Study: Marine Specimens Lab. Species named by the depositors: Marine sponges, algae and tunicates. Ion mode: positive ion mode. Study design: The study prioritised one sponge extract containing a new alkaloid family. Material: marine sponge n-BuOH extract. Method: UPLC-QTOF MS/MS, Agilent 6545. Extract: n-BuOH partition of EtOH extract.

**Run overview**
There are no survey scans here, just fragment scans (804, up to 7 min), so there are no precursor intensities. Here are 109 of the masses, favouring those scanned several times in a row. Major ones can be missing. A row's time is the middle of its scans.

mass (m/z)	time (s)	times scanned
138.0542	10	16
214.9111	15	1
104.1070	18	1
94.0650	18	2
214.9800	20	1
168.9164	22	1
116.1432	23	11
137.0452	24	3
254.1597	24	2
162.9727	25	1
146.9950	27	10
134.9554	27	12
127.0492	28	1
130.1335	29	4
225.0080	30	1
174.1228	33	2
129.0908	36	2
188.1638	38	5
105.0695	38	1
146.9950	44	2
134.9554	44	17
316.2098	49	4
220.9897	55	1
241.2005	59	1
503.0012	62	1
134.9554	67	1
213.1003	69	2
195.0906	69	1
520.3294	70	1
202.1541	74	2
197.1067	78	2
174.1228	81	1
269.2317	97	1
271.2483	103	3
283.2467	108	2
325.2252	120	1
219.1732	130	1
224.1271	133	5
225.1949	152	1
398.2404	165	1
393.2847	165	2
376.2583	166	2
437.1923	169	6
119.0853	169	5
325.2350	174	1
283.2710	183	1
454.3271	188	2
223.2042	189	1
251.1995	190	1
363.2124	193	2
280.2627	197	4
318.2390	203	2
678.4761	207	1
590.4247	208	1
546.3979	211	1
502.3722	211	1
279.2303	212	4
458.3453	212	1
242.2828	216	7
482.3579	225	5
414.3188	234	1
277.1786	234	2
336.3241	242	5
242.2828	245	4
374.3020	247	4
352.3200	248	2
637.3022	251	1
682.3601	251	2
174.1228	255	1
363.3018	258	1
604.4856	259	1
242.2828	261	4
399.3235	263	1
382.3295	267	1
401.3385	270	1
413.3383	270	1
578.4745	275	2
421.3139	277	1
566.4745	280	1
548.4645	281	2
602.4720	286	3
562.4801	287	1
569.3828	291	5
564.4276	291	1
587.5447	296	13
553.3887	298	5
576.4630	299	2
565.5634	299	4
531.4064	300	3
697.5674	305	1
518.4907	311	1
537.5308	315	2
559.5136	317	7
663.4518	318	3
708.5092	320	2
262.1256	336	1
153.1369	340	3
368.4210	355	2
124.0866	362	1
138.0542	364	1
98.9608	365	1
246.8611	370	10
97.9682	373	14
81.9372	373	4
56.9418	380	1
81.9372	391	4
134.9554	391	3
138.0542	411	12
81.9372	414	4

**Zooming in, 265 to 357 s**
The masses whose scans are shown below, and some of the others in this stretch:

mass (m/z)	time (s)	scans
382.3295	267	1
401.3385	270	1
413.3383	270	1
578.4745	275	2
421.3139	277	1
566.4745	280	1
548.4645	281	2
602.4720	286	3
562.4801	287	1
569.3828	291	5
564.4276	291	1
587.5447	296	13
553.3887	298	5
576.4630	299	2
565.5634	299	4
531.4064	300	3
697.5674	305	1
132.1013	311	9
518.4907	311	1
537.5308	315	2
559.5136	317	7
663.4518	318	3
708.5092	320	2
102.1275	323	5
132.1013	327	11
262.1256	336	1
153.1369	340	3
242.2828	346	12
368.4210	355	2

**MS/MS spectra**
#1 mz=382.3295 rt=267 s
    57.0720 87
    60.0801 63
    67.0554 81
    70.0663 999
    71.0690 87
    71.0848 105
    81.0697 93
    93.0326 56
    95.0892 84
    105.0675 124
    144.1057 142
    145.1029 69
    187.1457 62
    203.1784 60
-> Ion formula C23H44NO3+; adduct and structure open. Likely class: Carboxylic acids and derivatives.
Structure candidates for C23H45NO4 [M+H-H2O]+, most likely first:
- 21% 3-hydroxy-2-(icosanoylamino)propanoic acid, CCCCCCCCCCCCCCCCCCCC(=O)NC(CO)C(=O)O (in silico)
- 79% none of these
Peak formulas, by exact mass:
- m/z 60.0801 C3H10N+
- m/z 67.0554 C5H7+
- m/z 70.0663 C4H8N+
- m/z 71.0848 C5H11+
- m/z 81.0697 C6H9+
- m/z 93.0326 C6H5O+
- m/z 203.1784 C15H23+

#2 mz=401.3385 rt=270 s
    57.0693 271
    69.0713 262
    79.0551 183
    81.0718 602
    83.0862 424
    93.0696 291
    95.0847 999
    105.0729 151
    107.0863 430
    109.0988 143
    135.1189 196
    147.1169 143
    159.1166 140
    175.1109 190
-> Likely formula C27H44O2 ([M+H]+, ion C27H45O2+). Likely class: Steroids and steroid derivatives.
Structure candidates for C27H44O2 [M+H]+, most likely first:
- 27% 7-Oxocholesterol, CC(C)CCCC(C)C1CCC2C3C(=O)C=C4CC(O)CCC4(C)C3CCC12C
- 12% CC(C)CCCC(C)C1CCC2C3CCC4C(O)C(=O)C=CC4(C)C3CCC12C
- 8% alfacalcidol, C=C1C(=CC=C2CCCC3(C)C2CCC3C(C)CCCC(C)C)CC(O)CC1O
- 6% CC(C)CCCC(C)C1CCC2C3CCC4CC(=O)C(=O)CC4(C)C3CCC12C
- 3% CC(C)CCCC(C)C1CCC2C3CC(=O)C4=CC(O)CCC4(C)C3CCC12C (in silico)
- 44% none of these
Peak formulas, by exact mass:
- m/z 57.0693 C4H9+
- m/z 79.0551 C6H7+
- m/z 83.0862 C6H11+
- m/z 93.0696 C7H9+
- m/z 95.0847 C7H11+
- m/z 107.0863 C8H11+
- m/z 147.1169 C11H15+
- m/z 159.1166 C12H15+
- m/z 175.1109 C12H15O+

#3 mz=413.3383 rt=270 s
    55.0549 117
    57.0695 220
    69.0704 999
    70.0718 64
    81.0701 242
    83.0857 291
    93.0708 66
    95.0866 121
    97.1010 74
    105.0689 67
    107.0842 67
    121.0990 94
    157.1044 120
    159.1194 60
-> Likely formula C28H44O2 ([M+H]+, ion C28H45O2+).
Peak formulas, by exact mass:
- m/z 55.0549 C4H7+
- m/z 57.0695 C4H9+
- m/z 69.0704 C5H9+
- m/z 81.0701 C6H9+
- m/z 83.0857 C6H11+
- m/z 93.0708 C7H9+
- m/z 95.0866 C7H11+
- m/z 97.1010 C7H13+
- m/z 105.0689 C8H9+
- m/z 107.0842 C8H11+

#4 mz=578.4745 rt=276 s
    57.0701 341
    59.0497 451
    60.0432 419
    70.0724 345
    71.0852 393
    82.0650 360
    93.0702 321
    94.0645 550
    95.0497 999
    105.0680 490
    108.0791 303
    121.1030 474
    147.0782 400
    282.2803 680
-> Small ions: 93.0702 C7H9+, 82.0650 C5H8N+, 71.0852 C5H11+, 60.0432 C2H6NO+, 59.0497 C3H7O+, 57.0701 C4H9+.

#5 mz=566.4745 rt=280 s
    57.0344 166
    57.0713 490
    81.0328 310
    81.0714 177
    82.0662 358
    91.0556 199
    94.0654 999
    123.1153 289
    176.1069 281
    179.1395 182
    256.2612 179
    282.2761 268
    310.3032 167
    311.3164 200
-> Small ions: 94.0654 C6H8N+, 82.0662 C5H8N+, 57.0713 C4H9+, 57.0344 C3H5O+.

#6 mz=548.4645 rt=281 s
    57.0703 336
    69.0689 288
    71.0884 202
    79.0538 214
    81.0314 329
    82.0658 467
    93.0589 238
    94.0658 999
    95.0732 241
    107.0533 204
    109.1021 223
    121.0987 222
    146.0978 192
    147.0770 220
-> Small ions: 109.1021 C8H13+, 94.0658 C6H8N+, 82.0658 C5H8N+, 69.0689 C5H9+, 57.0703 C4H9+.

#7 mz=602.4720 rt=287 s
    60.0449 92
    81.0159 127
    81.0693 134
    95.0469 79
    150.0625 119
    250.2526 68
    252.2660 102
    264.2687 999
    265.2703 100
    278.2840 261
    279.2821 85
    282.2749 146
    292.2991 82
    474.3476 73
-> Small ions: 60.0449 C2H6NO+.

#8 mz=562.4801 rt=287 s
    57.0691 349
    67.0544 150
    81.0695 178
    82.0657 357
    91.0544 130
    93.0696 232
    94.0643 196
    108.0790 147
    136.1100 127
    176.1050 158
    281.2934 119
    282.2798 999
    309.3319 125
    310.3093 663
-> Small ions: 91.0544 C7H7+, 82.0657 C5H8N+, 67.0544 C5H7+, 57.0691 C4H9+.

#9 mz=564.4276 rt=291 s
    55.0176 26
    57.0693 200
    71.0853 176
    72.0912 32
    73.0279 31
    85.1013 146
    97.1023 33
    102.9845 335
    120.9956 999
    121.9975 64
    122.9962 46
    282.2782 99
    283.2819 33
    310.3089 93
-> Likely formula C30H58O6S ([M+NH4]+, ion C30H62NO6S+).
Structure candidates for C30H58O6S [M+NH4]+, most likely first:
- 17% Propanoic acid, 3,3'-sulfonylbis-, didodecyl ester, CCCCCCCCCCCCOC(=O)CCS(=O)(=O)CCC(=O)OCCCCCCCCCCCC
- 3% CCCCCCCCCCC(C)OC(=O)CCS(=O)(=O)CCC(=O)OC(C)CCCCCCCCCC (in silico)
- 80% none of these
Peak formulas, by exact mass:
- m/z 57.0693 C4H9+
- m/z 71.0853 C5H11+
- m/z 85.1013 C6H13+
- m/z 102.9845 C3H3O2S+
- m/z 120.9956 C3H5O3S+
- m/z 282.2782 C18H36NO+
- m/z 310.3089 C20H40NO+

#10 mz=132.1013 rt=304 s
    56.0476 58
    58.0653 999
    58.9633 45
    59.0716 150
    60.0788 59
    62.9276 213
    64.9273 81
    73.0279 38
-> Ion formula C6H14NO2+; adduct and structure open.
Structure candidates, most likely first:
- 26% Beta-alanine betaine, C[N+](C)(C)CCC(=O)[O-] as [M]+
- 6% Alanine betaine, CC(C(=O)[O-])[N+](C)(C)C as [M+H]+
- 6% (3-hydroxy-2-oxopropyl)-trimethylazanium, C[N+](C)(C)CC(=O)CO as [M]+
- 4% (2-methoxy-2-oxoethyl)-trimethylazanium, COC(=O)C[N+](C)(C)C as [M]+
- 58% none of these
Peak formulas, by exact mass:
- m/z 58.0653 C3H8N+ loss of C3H6O2

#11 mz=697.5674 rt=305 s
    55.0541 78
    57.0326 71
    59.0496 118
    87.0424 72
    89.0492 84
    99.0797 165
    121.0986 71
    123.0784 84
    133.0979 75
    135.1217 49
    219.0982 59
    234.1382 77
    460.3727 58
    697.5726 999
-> Small ions: 59.0496 C3H7O+, 57.0326 C3H5O+, 55.0541 C4H7+.

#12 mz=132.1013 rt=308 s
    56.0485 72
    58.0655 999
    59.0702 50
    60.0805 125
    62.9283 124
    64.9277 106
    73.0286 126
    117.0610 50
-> Ion formula C6H14NO2+; adduct and structure open.
Structure candidates, most likely first:
- 26% Beta-alanine betaine, C[N+](C)(C)CCC(=O)[O-] as [M]+
- 6% Alanine betaine, CC(C(=O)[O-])[N+](C)(C)C as [M+H]+
- 6% (3-hydroxy-2-oxopropyl)-trimethylazanium, C[N+](C)(C)CC(=O)CO as [M]+
- 4% (2-methoxy-2-oxoethyl)-trimethylazanium, COC(=O)C[N+](C)(C)C as [M]+
- 58% none of these
Peak formulas, by exact mass:
- m/z 56.0485 C3H6N+ loss of C3H8O2
- m/z 58.0655 C3H8N+ loss of C3H6O2
- m/z 60.0805 C3H10N+ loss of C3H4O2
- m/z 73.0286 C3H5O2+ loss of C3H9N

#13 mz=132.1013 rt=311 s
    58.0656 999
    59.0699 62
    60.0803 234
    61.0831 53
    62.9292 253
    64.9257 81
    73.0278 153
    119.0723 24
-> Ion formula C6H14NO2+; adduct and structure open.
Structure candidates, most likely first:
- 26% Beta-alanine betaine, C[N+](C)(C)CCC(=O)[O-] as [M]+
- 6% Alanine betaine, CC(C(=O)[O-])[N+](C)(C)C as [M+H]+
- 6% (3-hydroxy-2-oxopropyl)-trimethylazanium, C[N+](C)(C)CC(=O)CO as [M]+
- 4% (2-methoxy-2-oxoethyl)-trimethylazanium, COC(=O)C[N+](C)(C)C as [M]+
- 58% none of these
Peak formulas, by exact mass:
- m/z 58.0656 C3H8N+ loss of C3H6O2
- m/z 60.0803 C3H10N+ loss of C3H4O2
- m/z 73.0278 C3H5O2+ loss of C3H9N

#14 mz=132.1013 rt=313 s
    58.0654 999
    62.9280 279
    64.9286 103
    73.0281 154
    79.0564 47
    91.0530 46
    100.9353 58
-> Ion formula C6H14NO2+; adduct and structure open.
Structure candidates, most likely first:
- 26% Beta-alanine betaine, C[N+](C)(C)CCC(=O)[O-] as [M]+
- 6% Alanine betaine, CC(C(=O)[O-])[N+](C)(C)C as [M+H]+
- 6% (3-hydroxy-2-oxopropyl)-trimethylazanium, C[N+](C)(C)CC(=O)CO as [M]+
- 4% (2-methoxy-2-oxoethyl)-trimethylazanium, COC(=O)C[N+](C)(C)C as [M]+
- 58% none of these
Peak formulas, by exact mass:
- m/z 58.0654 C3H8N+ loss of C3H6O2
- m/z 73.0281 C3H5O2+ loss of C3H9N

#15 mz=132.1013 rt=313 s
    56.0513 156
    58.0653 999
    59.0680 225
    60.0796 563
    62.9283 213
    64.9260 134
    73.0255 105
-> Ion formula C6H14NO2+; adduct and structure open.
Structure candidates, most likely first:
- 26% Beta-alanine betaine, C[N+](C)(C)CCC(=O)[O-] as [M]+
- 6% Alanine betaine, CC(C(=O)[O-])[N+](C)(C)C as [M+H]+
- 6% (3-hydroxy-2-oxopropyl)-trimethylazanium, C[N+](C)(C)CC(=O)CO as [M]+
- 4% (2-methoxy-2-oxoethyl)-trimethylazanium, COC(=O)C[N+](C)(C)C as [M]+
- 58% none of these
Peak formulas, by exact mass:
- m/z 58.0653 C3H8N+ loss of C3H6O2
- m/z 60.0796 C3H10N+ loss of C3H4O2

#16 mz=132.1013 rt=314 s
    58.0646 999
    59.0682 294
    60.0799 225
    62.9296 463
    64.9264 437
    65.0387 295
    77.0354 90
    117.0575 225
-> Ion formula C6H14NO2+; adduct and structure open.
Structure candidates, most likely first:
- 26% Beta-alanine betaine, C[N+](C)(C)CCC(=O)[O-] as [M]+
- 6% Alanine betaine, CC(C(=O)[O-])[N+](C)(C)C as [M+H]+
- 6% (3-hydroxy-2-oxopropyl)-trimethylazanium, C[N+](C)(C)CC(=O)CO as [M]+
- 4% (2-methoxy-2-oxoethyl)-trimethylazanium, COC(=O)C[N+](C)(C)C as [M]+
- 58% none of these
Peak formulas, by exact mass:
- m/z 58.0646 C3H8N+ loss of C3H6O2
- m/z 60.0799 C3H10N+ loss of C3H4O2
- m/z 65.0387 C5H5+

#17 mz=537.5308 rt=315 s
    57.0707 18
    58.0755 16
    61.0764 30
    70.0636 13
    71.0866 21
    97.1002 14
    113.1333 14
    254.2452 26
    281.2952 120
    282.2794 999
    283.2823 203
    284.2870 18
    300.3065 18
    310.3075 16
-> [M+H]+ of C34H68N2O2; a weak lead is N-[2-(hexadecanoylamino)ethyl]hexadecanamide, CCCCCCCCCCCCCCCC(=O)NCCNC(=O)CCCCCCCCCCCCCCC or something close to it.
Peak formulas, by exact mass:
- m/z 281.2952 C18H37N2+
- m/z 282.2794 C18H36NO+

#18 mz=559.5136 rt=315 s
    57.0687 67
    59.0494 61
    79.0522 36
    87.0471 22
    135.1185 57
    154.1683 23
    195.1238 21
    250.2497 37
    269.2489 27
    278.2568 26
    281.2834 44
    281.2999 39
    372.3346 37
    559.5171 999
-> Appears at about the same time as scan 17, and together they fit one molecule, C34H68N2O2, as [M+H]+ there and [M+Na]+ here. So this ion is probably C34H68N2NaO2+.
Peak formulas, by exact mass:
- m/z 57.0687 C4H9+
- m/z 59.0494 C3H7O+
- m/z 250.2497 C15H33NNa+
- m/z 269.2489 C17H33O2+
- m/z 281.2834 C19H37O+
- m/z 559.5171 C34H68N2NaO2+ precursor

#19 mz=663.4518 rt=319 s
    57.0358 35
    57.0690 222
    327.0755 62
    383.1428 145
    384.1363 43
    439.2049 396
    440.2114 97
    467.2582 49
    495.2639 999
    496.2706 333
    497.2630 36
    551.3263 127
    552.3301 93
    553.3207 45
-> Formula C42H63O4P, ion [M+H]+. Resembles Tris(2,4-di-tert-butylphenyl)phosphate (CC(C)(C)c1ccc(OP(=O)(Oc2ccc(C(C)(C)C)cc2C(C)(C)C)Oc2ccc(C(C)(C)C)cc2C(C)(C)C)c(C(C)(C)C)c1) but not peak for peak; possibly an isomer.
Peak formulas, by exact mass:
- m/z 327.0755 C18H16O4P+
- m/z 383.1428 C22H24O4P+
- m/z 439.2049 C26H32O4P+
- m/z 495.2639 C30H40O4P+
- m/z 551.3263 C34H48O4P+

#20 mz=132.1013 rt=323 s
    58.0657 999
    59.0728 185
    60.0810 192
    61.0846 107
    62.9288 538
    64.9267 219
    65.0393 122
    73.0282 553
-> Ion formula C6H14NO2+; adduct and structure open.
Structure candidates, most likely first:
- 26% Beta-alanine betaine, C[N+](C)(C)CCC(=O)[O-] as [M]+
- 6% Alanine betaine, CC(C(=O)[O-])[N+](C)(C)C as [M+H]+
- 6% (3-hydroxy-2-oxopropyl)-trimethylazanium, C[N+](C)(C)CC(=O)CO as [M]+
- 4% (2-methoxy-2-oxoethyl)-trimethylazanium, COC(=O)C[N+](C)(C)C as [M]+
- 58% none of these
Peak formulas, by exact mass:
- m/z 58.0657 C3H8N+ loss of C3H6O2
- m/z 60.0810 C3H10N+ loss of C3H4O2
- m/z 65.0393 C5H5+
- m/z 73.0282 C3H5O2+ loss of C3H9N

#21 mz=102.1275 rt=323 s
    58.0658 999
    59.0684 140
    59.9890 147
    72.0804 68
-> Likely formula C6H15N ([M+H]+, ion C6H16N+). Likely class: Organonitrogen compounds.
Structure candidates for C6H15N [M+H]+, most likely first:
- 35% Triethylamine, CCN(CC)CC
- 5% hexylamine, CCCCCCN
- 4% 1,3-Dimethylbutylamine, CC(C)CC(C)N
- 56% none of these
Peak formulas, by exact mass:
- m/z 58.0658 C3H8N+ loss of C3H8
- m/z 72.0804 C4H10N+ loss of C2H6

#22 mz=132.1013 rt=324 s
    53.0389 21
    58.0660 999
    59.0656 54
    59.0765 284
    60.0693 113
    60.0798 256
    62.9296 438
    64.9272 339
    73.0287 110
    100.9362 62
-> Ion formula C6H14NO2+; adduct and structure open.
Structure candidates, most likely first:
- 26% Beta-alanine betaine, C[N+](C)(C)CCC(=O)[O-] as [M]+
- 6% Alanine betaine, CC(C(=O)[O-])[N+](C)(C)C as [M+H]+
- 6% (3-hydroxy-2-oxopropyl)-trimethylazanium, C[N+](C)(C)CC(=O)CO as [M]+
- 4% (2-methoxy-2-oxoethyl)-trimethylazanium, COC(=O)C[N+](C)(C)C as [M]+
- 58% none of these
Peak formulas, by exact mass:
- m/z 58.0660 C3H8N+ loss of C3H6O2
- m/z 60.0798 C3H10N+ loss of C3H4O2
- m/z 73.0287 C3H5O2+ loss of C3H9N

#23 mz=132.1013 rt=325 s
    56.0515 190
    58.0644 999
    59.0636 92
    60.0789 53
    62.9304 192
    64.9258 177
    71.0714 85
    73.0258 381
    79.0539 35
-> Ion formula C6H14NO2+; adduct and structure open.
Structure candidates, most likely first:
- 26% Beta-alanine betaine, C[N+](C)(C)CCC(=O)[O-] as [M]+
- 6% Alanine betaine, CC(C(=O)[O-])[N+](C)(C)C as [M+H]+
- 6% (3-hydroxy-2-oxopropyl)-trimethylazanium, C[N+](C)(C)CC(=O)CO as [M]+
- 4% (2-methoxy-2-oxoethyl)-trimethylazanium, COC(=O)C[N+](C)(C)C as [M]+
- 58% none of these
Peak formulas, by exact mass:
- m/z 58.0644 C3H8N+ loss of C3H6O2

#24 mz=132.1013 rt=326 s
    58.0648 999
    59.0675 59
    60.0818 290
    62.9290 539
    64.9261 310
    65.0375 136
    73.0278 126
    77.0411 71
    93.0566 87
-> Ion formula C6H14NO2+; adduct and structure open.
Structure candidates, most likely first:
- 26% Beta-alanine betaine, C[N+](C)(C)CCC(=O)[O-] as [M]+
- 6% Alanine betaine, CC(C(=O)[O-])[N+](C)(C)C as [M+H]+
- 6% (3-hydroxy-2-oxopropyl)-trimethylazanium, C[N+](C)(C)CC(=O)CO as [M]+
- 4% (2-methoxy-2-oxoethyl)-trimethylazanium, COC(=O)C[N+](C)(C)C as [M]+
- 58% none of these
Peak formulas, by exact mass:
- m/z 58.0648 C3H8N+ loss of C3H6O2
- m/z 60.0818 C3H10N+ loss of C3H4O2
- m/z 65.0375 C5H5+
- m/z 73.0278 C3H5O2+ loss of C3H9N

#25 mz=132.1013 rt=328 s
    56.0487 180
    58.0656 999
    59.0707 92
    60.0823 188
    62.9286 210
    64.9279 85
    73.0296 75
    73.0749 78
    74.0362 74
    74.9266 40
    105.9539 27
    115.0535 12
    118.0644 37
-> Ion formula C6H14NO2+; adduct and structure open.
Structure candidates, most likely first:
- 26% Beta-alanine betaine, C[N+](C)(C)CCC(=O)[O-] as [M]+
- 6% Alanine betaine, CC(C(=O)[O-])[N+](C)(C)C as [M+H]+
- 6% (3-hydroxy-2-oxopropyl)-trimethylazanium, C[N+](C)(C)CC(=O)CO as [M]+
- 4% (2-methoxy-2-oxoethyl)-trimethylazanium, COC(=O)C[N+](C)(C)C as [M]+
- 58% none of these
Peak formulas, by exact mass:
- m/z 56.0487 C3H6N+ loss of C3H8O2
- m/z 58.0656 C3H8N+ loss of C3H6O2
- m/z 73.0296 C3H5O2+ loss of C3H9N

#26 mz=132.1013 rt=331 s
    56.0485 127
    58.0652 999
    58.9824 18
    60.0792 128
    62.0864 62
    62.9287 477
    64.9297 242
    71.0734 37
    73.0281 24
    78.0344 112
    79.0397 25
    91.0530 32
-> Ion formula C6H14NO2+; adduct and structure open.
Structure candidates, most likely first:
- 26% Beta-alanine betaine, C[N+](C)(C)CCC(=O)[O-] as [M]+
- 6% Alanine betaine, CC(C(=O)[O-])[N+](C)(C)C as [M+H]+
- 6% (3-hydroxy-2-oxopropyl)-trimethylazanium, C[N+](C)(C)CC(=O)CO as [M]+
- 4% (2-methoxy-2-oxoethyl)-trimethylazanium, COC(=O)C[N+](C)(C)C as [M]+
- 58% none of these
Peak formulas, by exact mass:
- m/z 56.0485 C3H6N+ loss of C3H8O2
- m/z 58.0652 C3H8N+ loss of C3H6O2

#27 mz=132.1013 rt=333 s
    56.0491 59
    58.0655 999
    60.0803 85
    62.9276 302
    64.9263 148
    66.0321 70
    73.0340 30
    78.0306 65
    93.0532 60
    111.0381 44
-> Ion formula C6H14NO2+; adduct and structure open.
Structure candidates, most likely first:
- 26% Beta-alanine betaine, C[N+](C)(C)CCC(=O)[O-] as [M]+
- 6% Alanine betaine, CC(C(=O)[O-])[N+](C)(C)C as [M+H]+
- 6% (3-hydroxy-2-oxopropyl)-trimethylazanium, C[N+](C)(C)CC(=O)CO as [M]+
- 4% (2-methoxy-2-oxoethyl)-trimethylazanium, COC(=O)C[N+](C)(C)C as [M]+
- 58% none of these
Peak formulas, by exact mass:
- m/z 56.0491 C3H6N+ loss of C3H8O2
- m/z 58.0655 C3H8N+ loss of C3H6O2
- m/z 60.0803 C3H10N+ loss of C3H4O2

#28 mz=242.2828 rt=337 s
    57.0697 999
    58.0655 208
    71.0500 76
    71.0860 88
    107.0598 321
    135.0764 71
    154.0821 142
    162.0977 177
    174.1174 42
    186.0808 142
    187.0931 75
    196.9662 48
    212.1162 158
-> Ion formula C16H36N+; adduct and structure open. Likely class: Organonitrogen compounds.
Peak formulas, by exact mass:
- m/z 57.0697 C4H9+
- m/z 58.0655 C3H8N+
- m/z 71.0860 C5H11+

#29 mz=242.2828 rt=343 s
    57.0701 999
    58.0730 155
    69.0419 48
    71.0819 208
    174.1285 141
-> Ion formula C16H36N+; adduct and structure open.
Peak formulas, by exact mass:
- m/z 57.0701 C4H9+

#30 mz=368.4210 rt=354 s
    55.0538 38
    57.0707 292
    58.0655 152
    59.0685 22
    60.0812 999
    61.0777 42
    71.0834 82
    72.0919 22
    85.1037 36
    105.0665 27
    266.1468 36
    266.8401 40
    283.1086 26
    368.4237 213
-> [M]+ of C25H54N; probably docosyl(trimethyl)azanium, CCCCCCCCCCCCCCCCCCCCCC[N+](C)(C)C or a near isomer. Likely class: Organonitrogen compounds.
Peak formulas, by exact mass:
- m/z 57.0707 C4H9+
- m/z 58.0655 C3H8N+
- m/z 60.0812 C3H10N+
- m/z 368.4237 C25H54N+ precursor

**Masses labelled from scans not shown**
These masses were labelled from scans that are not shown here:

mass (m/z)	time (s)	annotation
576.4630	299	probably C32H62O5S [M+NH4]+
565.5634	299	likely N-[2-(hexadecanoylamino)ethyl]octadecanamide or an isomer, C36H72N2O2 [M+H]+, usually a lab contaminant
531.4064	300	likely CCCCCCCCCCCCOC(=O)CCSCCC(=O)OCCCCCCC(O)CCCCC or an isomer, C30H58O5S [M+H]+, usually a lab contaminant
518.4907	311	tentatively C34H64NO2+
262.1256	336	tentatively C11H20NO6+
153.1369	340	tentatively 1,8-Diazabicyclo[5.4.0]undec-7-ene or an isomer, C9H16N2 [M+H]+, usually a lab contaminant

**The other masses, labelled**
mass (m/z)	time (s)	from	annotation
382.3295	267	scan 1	C23H44NO3+
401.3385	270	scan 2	probably C27H44O2 [M+H]+
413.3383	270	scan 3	probably C28H44O2 [M+H]+
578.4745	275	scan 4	not assigned
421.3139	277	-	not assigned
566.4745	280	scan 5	not assigned
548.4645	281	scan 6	not assigned
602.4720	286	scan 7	not assigned
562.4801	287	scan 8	not assigned
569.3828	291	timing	probably [M+Na]+ of the molecule that gives 564.4276 (C30H58O6S)
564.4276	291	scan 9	probably C30H58O6S [M+NH4]+
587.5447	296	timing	probably [M+Na]+ of the molecule that gives 565.5634 (likely N-[2-(hexadecanoylamino)ethyl]octadecanamide or an isomer), usually a lab contaminant
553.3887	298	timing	probably [M+Na]+ of the molecule that gives 531.4064 (likely CCCCCCCCCCCCOC(=O)CCSCCC(=O)OCCCCCCC(O)CCCCC or an isomer), usually a lab contaminant
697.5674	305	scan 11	not assigned
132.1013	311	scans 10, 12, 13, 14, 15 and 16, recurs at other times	C6H14NO2+ (perhaps background, or a peak's tail)
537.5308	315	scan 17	tentatively N-[2-(hexadecanoylamino)ethyl]hexadecanamide or an isomer, C34H68N2O2 [M+H]+, usually a lab contaminant
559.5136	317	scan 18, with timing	probably [M+Na]+ of the molecule that gives 537.5308 (tentatively N-[2-(hexadecanoylamino)ethyl]hexadecanamide or an isomer), usually a lab contaminant
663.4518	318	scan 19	tentatively Tris(2,4-di-tert-butylphenyl)phosphate or an isomer, C42H63O4P [M+H]+, usually a lab contaminant
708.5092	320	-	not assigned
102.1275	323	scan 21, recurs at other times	probably C6H15N [M+H]+ (perhaps background, or a peak's tail)
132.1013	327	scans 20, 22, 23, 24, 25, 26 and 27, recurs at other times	C6H14NO2+ (perhaps background, or a peak's tail)
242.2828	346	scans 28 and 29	C16H36N+
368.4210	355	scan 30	likely docosyl(trimethyl)azanium or an isomer, C25H54N [M]+, usually a lab contaminant

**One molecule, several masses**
- At 291 s, 2 masses probably come from one molecule, C30H58O6S: 564.4276 [M+NH4]+ and 569.3828 [M+Na]+.
- At 299 s, 2 masses probably come from one molecule, likely N-[2-(hexadecanoylamino)ethyl]octadecanamide or an isomer (C36H72N2O2), usually a lab contaminant: 565.5634 [M+H]+ and 587.5447 [M+Na]+.
- At 300 s, 2 masses probably come from one molecule, likely CCCCCCCCCCCCOC(=O)CCSCCC(=O)OCCCCCCC(O)CCCCC or an isomer (C30H58O5S), usually a lab contaminant: 531.4064 [M+H]+ and 553.3887 [M+Na]+.
- At 315 s, 2 masses probably come from one molecule, tentatively N-[2-(hexadecanoylamino)ethyl]hexadecanamide or an isomer (C34H68N2O2), usually a lab contaminant: 537.5308 [M+H]+ and 559.5136 [M+Na]+.